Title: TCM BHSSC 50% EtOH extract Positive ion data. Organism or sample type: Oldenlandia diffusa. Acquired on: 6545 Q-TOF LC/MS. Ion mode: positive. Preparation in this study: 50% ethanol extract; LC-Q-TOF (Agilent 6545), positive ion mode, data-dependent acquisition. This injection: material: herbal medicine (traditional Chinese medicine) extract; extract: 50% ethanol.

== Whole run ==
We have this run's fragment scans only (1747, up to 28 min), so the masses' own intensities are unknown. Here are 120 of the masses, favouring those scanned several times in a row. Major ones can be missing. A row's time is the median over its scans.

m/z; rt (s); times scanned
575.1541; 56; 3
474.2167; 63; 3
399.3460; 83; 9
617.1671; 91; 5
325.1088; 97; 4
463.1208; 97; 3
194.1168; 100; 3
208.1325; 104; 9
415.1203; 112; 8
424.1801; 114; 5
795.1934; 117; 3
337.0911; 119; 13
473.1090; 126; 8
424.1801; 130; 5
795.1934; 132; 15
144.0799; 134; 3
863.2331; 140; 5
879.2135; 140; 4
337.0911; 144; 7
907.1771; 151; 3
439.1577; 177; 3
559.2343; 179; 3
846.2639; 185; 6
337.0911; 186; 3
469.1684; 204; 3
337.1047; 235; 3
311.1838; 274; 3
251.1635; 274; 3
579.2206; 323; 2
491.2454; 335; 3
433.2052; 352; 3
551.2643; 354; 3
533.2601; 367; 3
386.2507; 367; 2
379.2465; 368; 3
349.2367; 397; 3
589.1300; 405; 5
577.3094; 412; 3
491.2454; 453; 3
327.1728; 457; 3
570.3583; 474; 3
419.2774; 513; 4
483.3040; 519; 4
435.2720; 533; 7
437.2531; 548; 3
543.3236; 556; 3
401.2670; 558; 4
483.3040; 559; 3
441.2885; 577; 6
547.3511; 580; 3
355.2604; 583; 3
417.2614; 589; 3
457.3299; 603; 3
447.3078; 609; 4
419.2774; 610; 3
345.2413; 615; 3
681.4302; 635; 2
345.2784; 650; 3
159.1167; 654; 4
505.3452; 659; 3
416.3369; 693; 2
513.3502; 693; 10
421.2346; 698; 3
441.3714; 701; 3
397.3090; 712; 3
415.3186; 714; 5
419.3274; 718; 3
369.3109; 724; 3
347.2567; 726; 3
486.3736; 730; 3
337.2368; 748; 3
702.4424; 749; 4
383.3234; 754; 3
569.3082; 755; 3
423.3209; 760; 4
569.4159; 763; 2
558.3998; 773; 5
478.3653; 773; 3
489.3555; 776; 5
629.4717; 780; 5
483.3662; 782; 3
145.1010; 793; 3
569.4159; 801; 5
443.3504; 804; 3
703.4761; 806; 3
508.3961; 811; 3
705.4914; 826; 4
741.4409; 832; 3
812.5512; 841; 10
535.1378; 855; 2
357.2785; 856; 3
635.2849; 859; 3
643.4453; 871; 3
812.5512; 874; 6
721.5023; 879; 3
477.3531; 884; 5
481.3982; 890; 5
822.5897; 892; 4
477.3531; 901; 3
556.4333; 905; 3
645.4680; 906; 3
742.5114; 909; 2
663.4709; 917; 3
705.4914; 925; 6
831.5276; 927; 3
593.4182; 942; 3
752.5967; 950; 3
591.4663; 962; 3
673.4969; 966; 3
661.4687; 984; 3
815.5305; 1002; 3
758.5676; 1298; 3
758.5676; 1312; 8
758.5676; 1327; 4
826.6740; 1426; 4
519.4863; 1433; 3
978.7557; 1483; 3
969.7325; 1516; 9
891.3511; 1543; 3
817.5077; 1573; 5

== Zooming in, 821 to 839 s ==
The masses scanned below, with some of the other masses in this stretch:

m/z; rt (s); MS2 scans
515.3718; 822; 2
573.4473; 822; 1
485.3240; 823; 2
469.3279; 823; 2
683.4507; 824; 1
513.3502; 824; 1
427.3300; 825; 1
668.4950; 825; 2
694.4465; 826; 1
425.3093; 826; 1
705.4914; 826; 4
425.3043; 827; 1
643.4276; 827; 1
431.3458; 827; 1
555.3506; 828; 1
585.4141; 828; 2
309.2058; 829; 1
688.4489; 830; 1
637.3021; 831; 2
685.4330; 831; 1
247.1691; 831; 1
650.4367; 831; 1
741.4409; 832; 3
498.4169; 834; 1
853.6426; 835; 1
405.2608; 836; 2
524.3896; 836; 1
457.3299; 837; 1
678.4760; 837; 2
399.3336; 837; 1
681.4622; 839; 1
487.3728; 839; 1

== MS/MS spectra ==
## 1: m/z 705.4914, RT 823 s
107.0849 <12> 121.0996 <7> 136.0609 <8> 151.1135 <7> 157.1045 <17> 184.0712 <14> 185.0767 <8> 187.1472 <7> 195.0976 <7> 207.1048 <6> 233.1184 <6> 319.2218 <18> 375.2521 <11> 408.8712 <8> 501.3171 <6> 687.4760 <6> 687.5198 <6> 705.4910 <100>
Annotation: Mass differences fit H2O to 687.4760.

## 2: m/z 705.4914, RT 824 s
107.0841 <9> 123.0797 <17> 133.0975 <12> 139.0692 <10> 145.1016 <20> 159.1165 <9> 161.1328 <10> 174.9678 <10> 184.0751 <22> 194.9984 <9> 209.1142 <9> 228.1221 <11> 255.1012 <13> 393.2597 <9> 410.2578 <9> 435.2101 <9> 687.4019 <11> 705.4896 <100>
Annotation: Low-mass fragments fit 161.1328 C12H17+, 159.1165 C12H15+, 145.1016 C11H13+.

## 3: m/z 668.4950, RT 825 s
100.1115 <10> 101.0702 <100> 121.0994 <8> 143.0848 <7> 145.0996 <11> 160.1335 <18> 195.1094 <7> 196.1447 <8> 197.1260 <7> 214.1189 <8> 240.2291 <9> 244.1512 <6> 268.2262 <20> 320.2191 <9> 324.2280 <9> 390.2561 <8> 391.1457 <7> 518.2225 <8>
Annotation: Low-mass fragments fit 160.1335 C8H18NO2+, 143.0848 C11H11+, 101.0702 C4H9N2O+, 100.1115 C6H14N+.

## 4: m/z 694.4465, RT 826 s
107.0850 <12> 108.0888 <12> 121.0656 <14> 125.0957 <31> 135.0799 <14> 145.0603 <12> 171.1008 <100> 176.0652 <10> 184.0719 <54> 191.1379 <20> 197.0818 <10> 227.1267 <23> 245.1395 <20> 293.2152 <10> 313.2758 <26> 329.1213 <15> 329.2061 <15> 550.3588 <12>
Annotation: Lipid: PC 30:6 (C38H64NO8P, [M+H]+).
Peaks:
- 329.2061: C14H34O6P+
- 227.1267: C12H19O4+
- 197.0818: C10H13O4+
- 184.0719: C5H15NO4P+
- 171.1008: C9H15O3+
- 135.0799: C9H11O+
- 125.0957: C8H13O+
- 121.0656: C8H9O+
- 107.0850: C8H11+

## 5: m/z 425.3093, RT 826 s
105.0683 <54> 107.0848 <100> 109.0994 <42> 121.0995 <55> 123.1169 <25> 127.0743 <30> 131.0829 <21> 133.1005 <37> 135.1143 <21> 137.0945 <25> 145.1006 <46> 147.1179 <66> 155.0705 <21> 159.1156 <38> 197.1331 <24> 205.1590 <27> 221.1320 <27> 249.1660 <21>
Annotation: Low-mass fragments fit 145.1006 C11H13+, 123.1169 C9H15+.

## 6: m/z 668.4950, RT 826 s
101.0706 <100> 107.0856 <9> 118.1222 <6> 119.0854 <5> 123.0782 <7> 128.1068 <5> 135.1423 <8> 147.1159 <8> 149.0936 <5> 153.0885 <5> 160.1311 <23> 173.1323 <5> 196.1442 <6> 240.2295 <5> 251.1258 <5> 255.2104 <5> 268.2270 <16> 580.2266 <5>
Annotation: Low-mass fragments fit 118.1222 C6H16NO+, 107.0856 C8H11+, 101.0706 C4H9N2O+.

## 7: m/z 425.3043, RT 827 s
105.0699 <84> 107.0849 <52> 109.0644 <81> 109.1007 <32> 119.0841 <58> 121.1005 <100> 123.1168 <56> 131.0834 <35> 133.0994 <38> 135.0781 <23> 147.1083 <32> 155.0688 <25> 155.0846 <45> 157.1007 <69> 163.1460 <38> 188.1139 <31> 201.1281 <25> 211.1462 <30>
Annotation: Ion formula probably C28H41O3+. This ion alone may not settle the call.
Peaks:
- 211.1462: C16H19+
- 201.1281: C14H17O+
- 157.1007: C12H13+
- 155.0846: C12H11+
- 155.0688: C8H11O3+
- 123.1168: C9H15+
- 119.0841: C9H11+
- 109.1007: C8H13+
- 109.0644: C7H9O+
- 107.0849: C8H11+
- 105.0699: C8H9+

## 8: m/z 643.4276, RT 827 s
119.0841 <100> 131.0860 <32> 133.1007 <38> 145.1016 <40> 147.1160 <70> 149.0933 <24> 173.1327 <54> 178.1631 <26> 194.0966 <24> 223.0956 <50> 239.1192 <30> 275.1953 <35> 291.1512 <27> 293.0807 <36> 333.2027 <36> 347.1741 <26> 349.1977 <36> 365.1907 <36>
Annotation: Tentative formulas, best first: C32H59N4O9+ 0.18. Low-mass fragments fit 173.1327 C13H17+, 145.1016 C11H13+, 131.0860 C10H11+.

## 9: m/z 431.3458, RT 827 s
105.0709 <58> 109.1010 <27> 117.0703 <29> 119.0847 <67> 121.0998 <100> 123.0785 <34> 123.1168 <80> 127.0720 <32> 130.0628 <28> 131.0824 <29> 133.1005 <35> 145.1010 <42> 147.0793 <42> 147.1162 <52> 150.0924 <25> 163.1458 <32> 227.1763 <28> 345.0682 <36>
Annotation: Tentative formulas, best first: C23H47N2O5+ 0.08. Low-mass fragments fit 147.1162 C11H15+, 145.1010 C11H13+, 123.1168 C9H15+, 117.0703 C9H9+, 109.1010 C8H13+.

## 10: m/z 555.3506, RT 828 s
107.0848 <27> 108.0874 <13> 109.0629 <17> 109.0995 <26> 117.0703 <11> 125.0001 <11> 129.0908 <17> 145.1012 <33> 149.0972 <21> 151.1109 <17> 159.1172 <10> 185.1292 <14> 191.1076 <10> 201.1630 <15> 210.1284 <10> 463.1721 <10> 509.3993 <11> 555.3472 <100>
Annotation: Low-mass fragments fit 159.1172 C12H15+, 145.1012 C11H13+, 117.0703 C9H9+.

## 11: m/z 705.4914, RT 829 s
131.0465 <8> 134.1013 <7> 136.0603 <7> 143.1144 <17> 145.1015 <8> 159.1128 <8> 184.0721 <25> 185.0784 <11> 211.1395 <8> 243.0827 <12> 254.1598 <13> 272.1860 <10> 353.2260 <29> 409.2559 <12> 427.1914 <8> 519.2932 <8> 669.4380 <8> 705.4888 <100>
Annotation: Low-mass fragments fit 145.1015 C11H13+.

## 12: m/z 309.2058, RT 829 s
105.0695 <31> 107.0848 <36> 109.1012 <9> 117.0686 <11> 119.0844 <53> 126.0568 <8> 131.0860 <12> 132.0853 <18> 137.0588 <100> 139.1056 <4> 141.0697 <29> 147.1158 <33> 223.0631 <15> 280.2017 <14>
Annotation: Ion formula probably C18H29O4+.
Structure candidates for C18H28O4 [M+H]+, most likely first:
- COC(C=CC1(C)C=CC(=O)O1)C(C)=CCCC(C)C(C)O 0.19
- none of these 0.81
Peaks:
- 147.1158: C11H15+
- 141.0697: C11H9+
- 137.0588: C8H9O2+
- 131.0860: C10H11+
- 119.0844: C9H11+
- 117.0686: C9H9+
- 109.1012: C8H13+
- 107.0848: C8H11+
- 105.0695: C8H9+

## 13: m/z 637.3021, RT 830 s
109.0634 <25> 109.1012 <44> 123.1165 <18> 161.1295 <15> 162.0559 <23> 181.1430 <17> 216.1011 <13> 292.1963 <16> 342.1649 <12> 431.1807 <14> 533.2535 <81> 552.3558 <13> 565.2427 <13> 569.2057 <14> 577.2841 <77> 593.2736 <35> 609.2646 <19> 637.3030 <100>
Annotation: Low-mass fragments fit 123.1165 C9H15+, 109.1012 C8H13+.

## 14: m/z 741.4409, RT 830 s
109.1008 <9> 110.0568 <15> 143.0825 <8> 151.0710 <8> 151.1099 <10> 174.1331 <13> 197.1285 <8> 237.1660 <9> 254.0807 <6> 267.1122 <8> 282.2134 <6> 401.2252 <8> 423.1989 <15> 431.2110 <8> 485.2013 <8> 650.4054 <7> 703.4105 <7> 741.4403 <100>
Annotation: Low-mass fragments fit 174.1331 C6H16N5O+, 109.1008 C8H13+.

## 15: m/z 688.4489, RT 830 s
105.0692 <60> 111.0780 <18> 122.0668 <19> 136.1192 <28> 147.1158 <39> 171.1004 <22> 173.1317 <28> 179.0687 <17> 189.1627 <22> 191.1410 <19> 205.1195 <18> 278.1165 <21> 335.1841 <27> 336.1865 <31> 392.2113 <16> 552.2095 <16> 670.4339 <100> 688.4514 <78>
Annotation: Mass differences fit H2O to 670.4339.

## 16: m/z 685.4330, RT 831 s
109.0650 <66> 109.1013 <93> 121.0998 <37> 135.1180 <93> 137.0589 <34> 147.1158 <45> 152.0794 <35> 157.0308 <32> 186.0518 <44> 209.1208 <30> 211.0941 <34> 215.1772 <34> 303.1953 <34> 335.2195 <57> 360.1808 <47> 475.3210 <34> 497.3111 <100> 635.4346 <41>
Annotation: Low-mass fragments fit 109.1013 C8H13+.

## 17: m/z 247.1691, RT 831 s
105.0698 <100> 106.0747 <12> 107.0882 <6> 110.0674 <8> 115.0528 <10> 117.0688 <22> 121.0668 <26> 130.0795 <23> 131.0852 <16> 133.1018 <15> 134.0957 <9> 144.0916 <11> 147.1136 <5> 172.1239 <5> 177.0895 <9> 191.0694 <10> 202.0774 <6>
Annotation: Ion formula probably C16H23O2+.
Peaks:
- 177.0895: C11H13O2+ (C5H10 lost)
- 131.0852: C10H11+
- 117.0688: C9H9+
- 115.0528: C9H7+
- 105.0698: C8H9+

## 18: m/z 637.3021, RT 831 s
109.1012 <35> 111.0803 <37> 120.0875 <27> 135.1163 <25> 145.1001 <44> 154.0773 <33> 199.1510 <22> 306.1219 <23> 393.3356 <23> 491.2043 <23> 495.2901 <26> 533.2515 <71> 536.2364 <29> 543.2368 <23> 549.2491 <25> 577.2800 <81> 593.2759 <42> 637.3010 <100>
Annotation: Mass differences fit C2H4O2 to 577.2800. Low-mass fragments fit 135.1163 C10H15+, 109.1012 C8H13+.

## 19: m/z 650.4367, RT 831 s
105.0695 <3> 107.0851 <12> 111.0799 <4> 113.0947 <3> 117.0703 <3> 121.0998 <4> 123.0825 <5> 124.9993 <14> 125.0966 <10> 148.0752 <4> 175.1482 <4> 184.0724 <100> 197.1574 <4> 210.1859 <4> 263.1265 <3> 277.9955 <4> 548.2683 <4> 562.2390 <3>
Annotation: Tentatively the lipid PC 25:1;O (C33H64NO9P, [M+H]+).
Peaks:
- 184.0724: C5H15NO4P+
- 148.0752: C9H10NO+
- 125.0966: C8H13O+
- 124.9993: C2H6O4P+
- 111.0799: C7H11O+
- 107.0851: C8H11+

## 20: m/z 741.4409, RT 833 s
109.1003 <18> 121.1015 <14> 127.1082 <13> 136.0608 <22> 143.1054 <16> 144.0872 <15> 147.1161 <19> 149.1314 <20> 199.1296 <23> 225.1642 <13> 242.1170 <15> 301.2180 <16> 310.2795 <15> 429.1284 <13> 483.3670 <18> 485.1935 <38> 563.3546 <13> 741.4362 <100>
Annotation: Low-mass fragments fit 147.1161 C11H15+.

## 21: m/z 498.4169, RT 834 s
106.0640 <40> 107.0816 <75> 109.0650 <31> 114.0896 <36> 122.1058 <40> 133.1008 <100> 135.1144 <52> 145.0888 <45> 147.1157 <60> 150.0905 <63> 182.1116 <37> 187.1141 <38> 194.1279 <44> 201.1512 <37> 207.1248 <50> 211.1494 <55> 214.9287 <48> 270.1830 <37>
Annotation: No annotation.

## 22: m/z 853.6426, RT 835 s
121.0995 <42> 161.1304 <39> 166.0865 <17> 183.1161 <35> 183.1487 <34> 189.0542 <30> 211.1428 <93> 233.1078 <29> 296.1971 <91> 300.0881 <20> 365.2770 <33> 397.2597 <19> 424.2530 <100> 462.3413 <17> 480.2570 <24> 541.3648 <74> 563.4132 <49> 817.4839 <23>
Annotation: No annotation.

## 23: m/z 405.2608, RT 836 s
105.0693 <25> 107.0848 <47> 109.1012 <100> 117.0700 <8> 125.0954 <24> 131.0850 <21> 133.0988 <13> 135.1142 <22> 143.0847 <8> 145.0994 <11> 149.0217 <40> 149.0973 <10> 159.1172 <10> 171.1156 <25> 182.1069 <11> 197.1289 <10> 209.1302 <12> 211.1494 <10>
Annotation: Low-mass fragments fit 159.1172 C12H15+, 131.0850 C10H11+, 117.0700 C9H9+, 109.1012 C8H13+, 105.0693 C8H9+.

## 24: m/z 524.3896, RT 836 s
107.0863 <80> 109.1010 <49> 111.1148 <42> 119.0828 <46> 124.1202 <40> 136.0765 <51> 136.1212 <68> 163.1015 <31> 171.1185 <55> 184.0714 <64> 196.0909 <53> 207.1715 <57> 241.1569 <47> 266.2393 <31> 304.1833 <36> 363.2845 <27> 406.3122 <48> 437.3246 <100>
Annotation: Low-mass fragments fit 109.1010 C8H13+, 107.0863 C8H11+.

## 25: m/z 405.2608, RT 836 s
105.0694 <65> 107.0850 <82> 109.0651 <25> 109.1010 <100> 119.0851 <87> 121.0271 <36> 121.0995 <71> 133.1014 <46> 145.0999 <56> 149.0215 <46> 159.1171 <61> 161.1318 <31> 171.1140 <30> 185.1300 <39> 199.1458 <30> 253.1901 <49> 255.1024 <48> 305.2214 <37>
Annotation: Tentative formulas, best first: C22H38NaO5+ 0.13. Low-mass fragments fit 161.1318 C12H17+, 159.1171 C12H15+, 119.0851 C9H11+, 109.1010 C8H13+, 107.0850 C8H11+, 105.0694 C8H9+.

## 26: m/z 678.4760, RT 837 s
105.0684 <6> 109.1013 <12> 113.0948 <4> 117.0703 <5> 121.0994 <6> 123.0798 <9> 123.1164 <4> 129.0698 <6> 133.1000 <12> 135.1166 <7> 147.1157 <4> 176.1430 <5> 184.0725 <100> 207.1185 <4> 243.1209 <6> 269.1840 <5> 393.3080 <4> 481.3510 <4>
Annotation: Low-mass fragments fit 135.1166 C10H15+, 129.0698 C10H9+, 109.1013 C8H13+.

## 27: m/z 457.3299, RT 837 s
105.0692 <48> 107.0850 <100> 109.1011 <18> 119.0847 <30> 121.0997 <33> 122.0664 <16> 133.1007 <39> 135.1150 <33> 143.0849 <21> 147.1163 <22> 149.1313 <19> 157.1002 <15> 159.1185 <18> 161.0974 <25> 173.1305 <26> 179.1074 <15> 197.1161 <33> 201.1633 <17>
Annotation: Ion formula probably C27H46NaO4+. This ion alone may not settle the call.
Peaks:
- 201.1633: C15H21+
- 197.1161: C11H17O3+
- 179.1074: C11H15O2+
- 157.1002: C12H13+
- 149.1313: C11H17+
- 147.1163: C11H15+
- 143.0849: C11H11+
- 119.0847: C9H11+
- 109.1011: C8H13+
- 107.0850: C8H11+
- 105.0692: C8H9+

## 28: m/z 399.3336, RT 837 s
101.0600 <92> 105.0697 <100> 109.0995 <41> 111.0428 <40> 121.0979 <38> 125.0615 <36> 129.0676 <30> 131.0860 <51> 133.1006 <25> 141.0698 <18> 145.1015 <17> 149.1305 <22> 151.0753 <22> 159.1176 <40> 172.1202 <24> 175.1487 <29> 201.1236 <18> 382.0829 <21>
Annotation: Low-mass fragments fit 145.1015 C11H13+, 141.0698 C11H9+, 131.0860 C10H11+, 105.0697 C8H9+.

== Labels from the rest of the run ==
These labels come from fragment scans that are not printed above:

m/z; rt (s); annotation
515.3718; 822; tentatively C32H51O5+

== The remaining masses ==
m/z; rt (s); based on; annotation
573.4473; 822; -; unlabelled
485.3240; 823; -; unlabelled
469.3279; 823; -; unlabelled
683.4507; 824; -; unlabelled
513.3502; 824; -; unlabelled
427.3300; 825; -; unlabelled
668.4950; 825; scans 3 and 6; unlabelled
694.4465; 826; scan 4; PC 30:6, C38H64NO8P [M+H]+
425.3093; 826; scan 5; unlabelled
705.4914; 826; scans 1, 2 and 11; unlabelled
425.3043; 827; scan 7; tentatively C28H41O3+
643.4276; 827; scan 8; unlabelled
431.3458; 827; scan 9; unlabelled
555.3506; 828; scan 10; unlabelled
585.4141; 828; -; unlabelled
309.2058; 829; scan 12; tentatively C18H29O4+
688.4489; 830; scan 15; unlabelled
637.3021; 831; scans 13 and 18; unlabelled
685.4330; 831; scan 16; unlabelled
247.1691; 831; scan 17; tentatively C16H23O2+
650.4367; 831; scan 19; tentatively PC 25:1;O, C33H64NO9P [M+H]+
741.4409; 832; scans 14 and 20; unlabelled
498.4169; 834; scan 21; unlabelled
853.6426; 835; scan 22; unlabelled
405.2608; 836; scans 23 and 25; unlabelled
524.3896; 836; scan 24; unlabelled
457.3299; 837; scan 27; tentatively C27H46NaO4+
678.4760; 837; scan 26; unlabelled
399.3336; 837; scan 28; unlabelled
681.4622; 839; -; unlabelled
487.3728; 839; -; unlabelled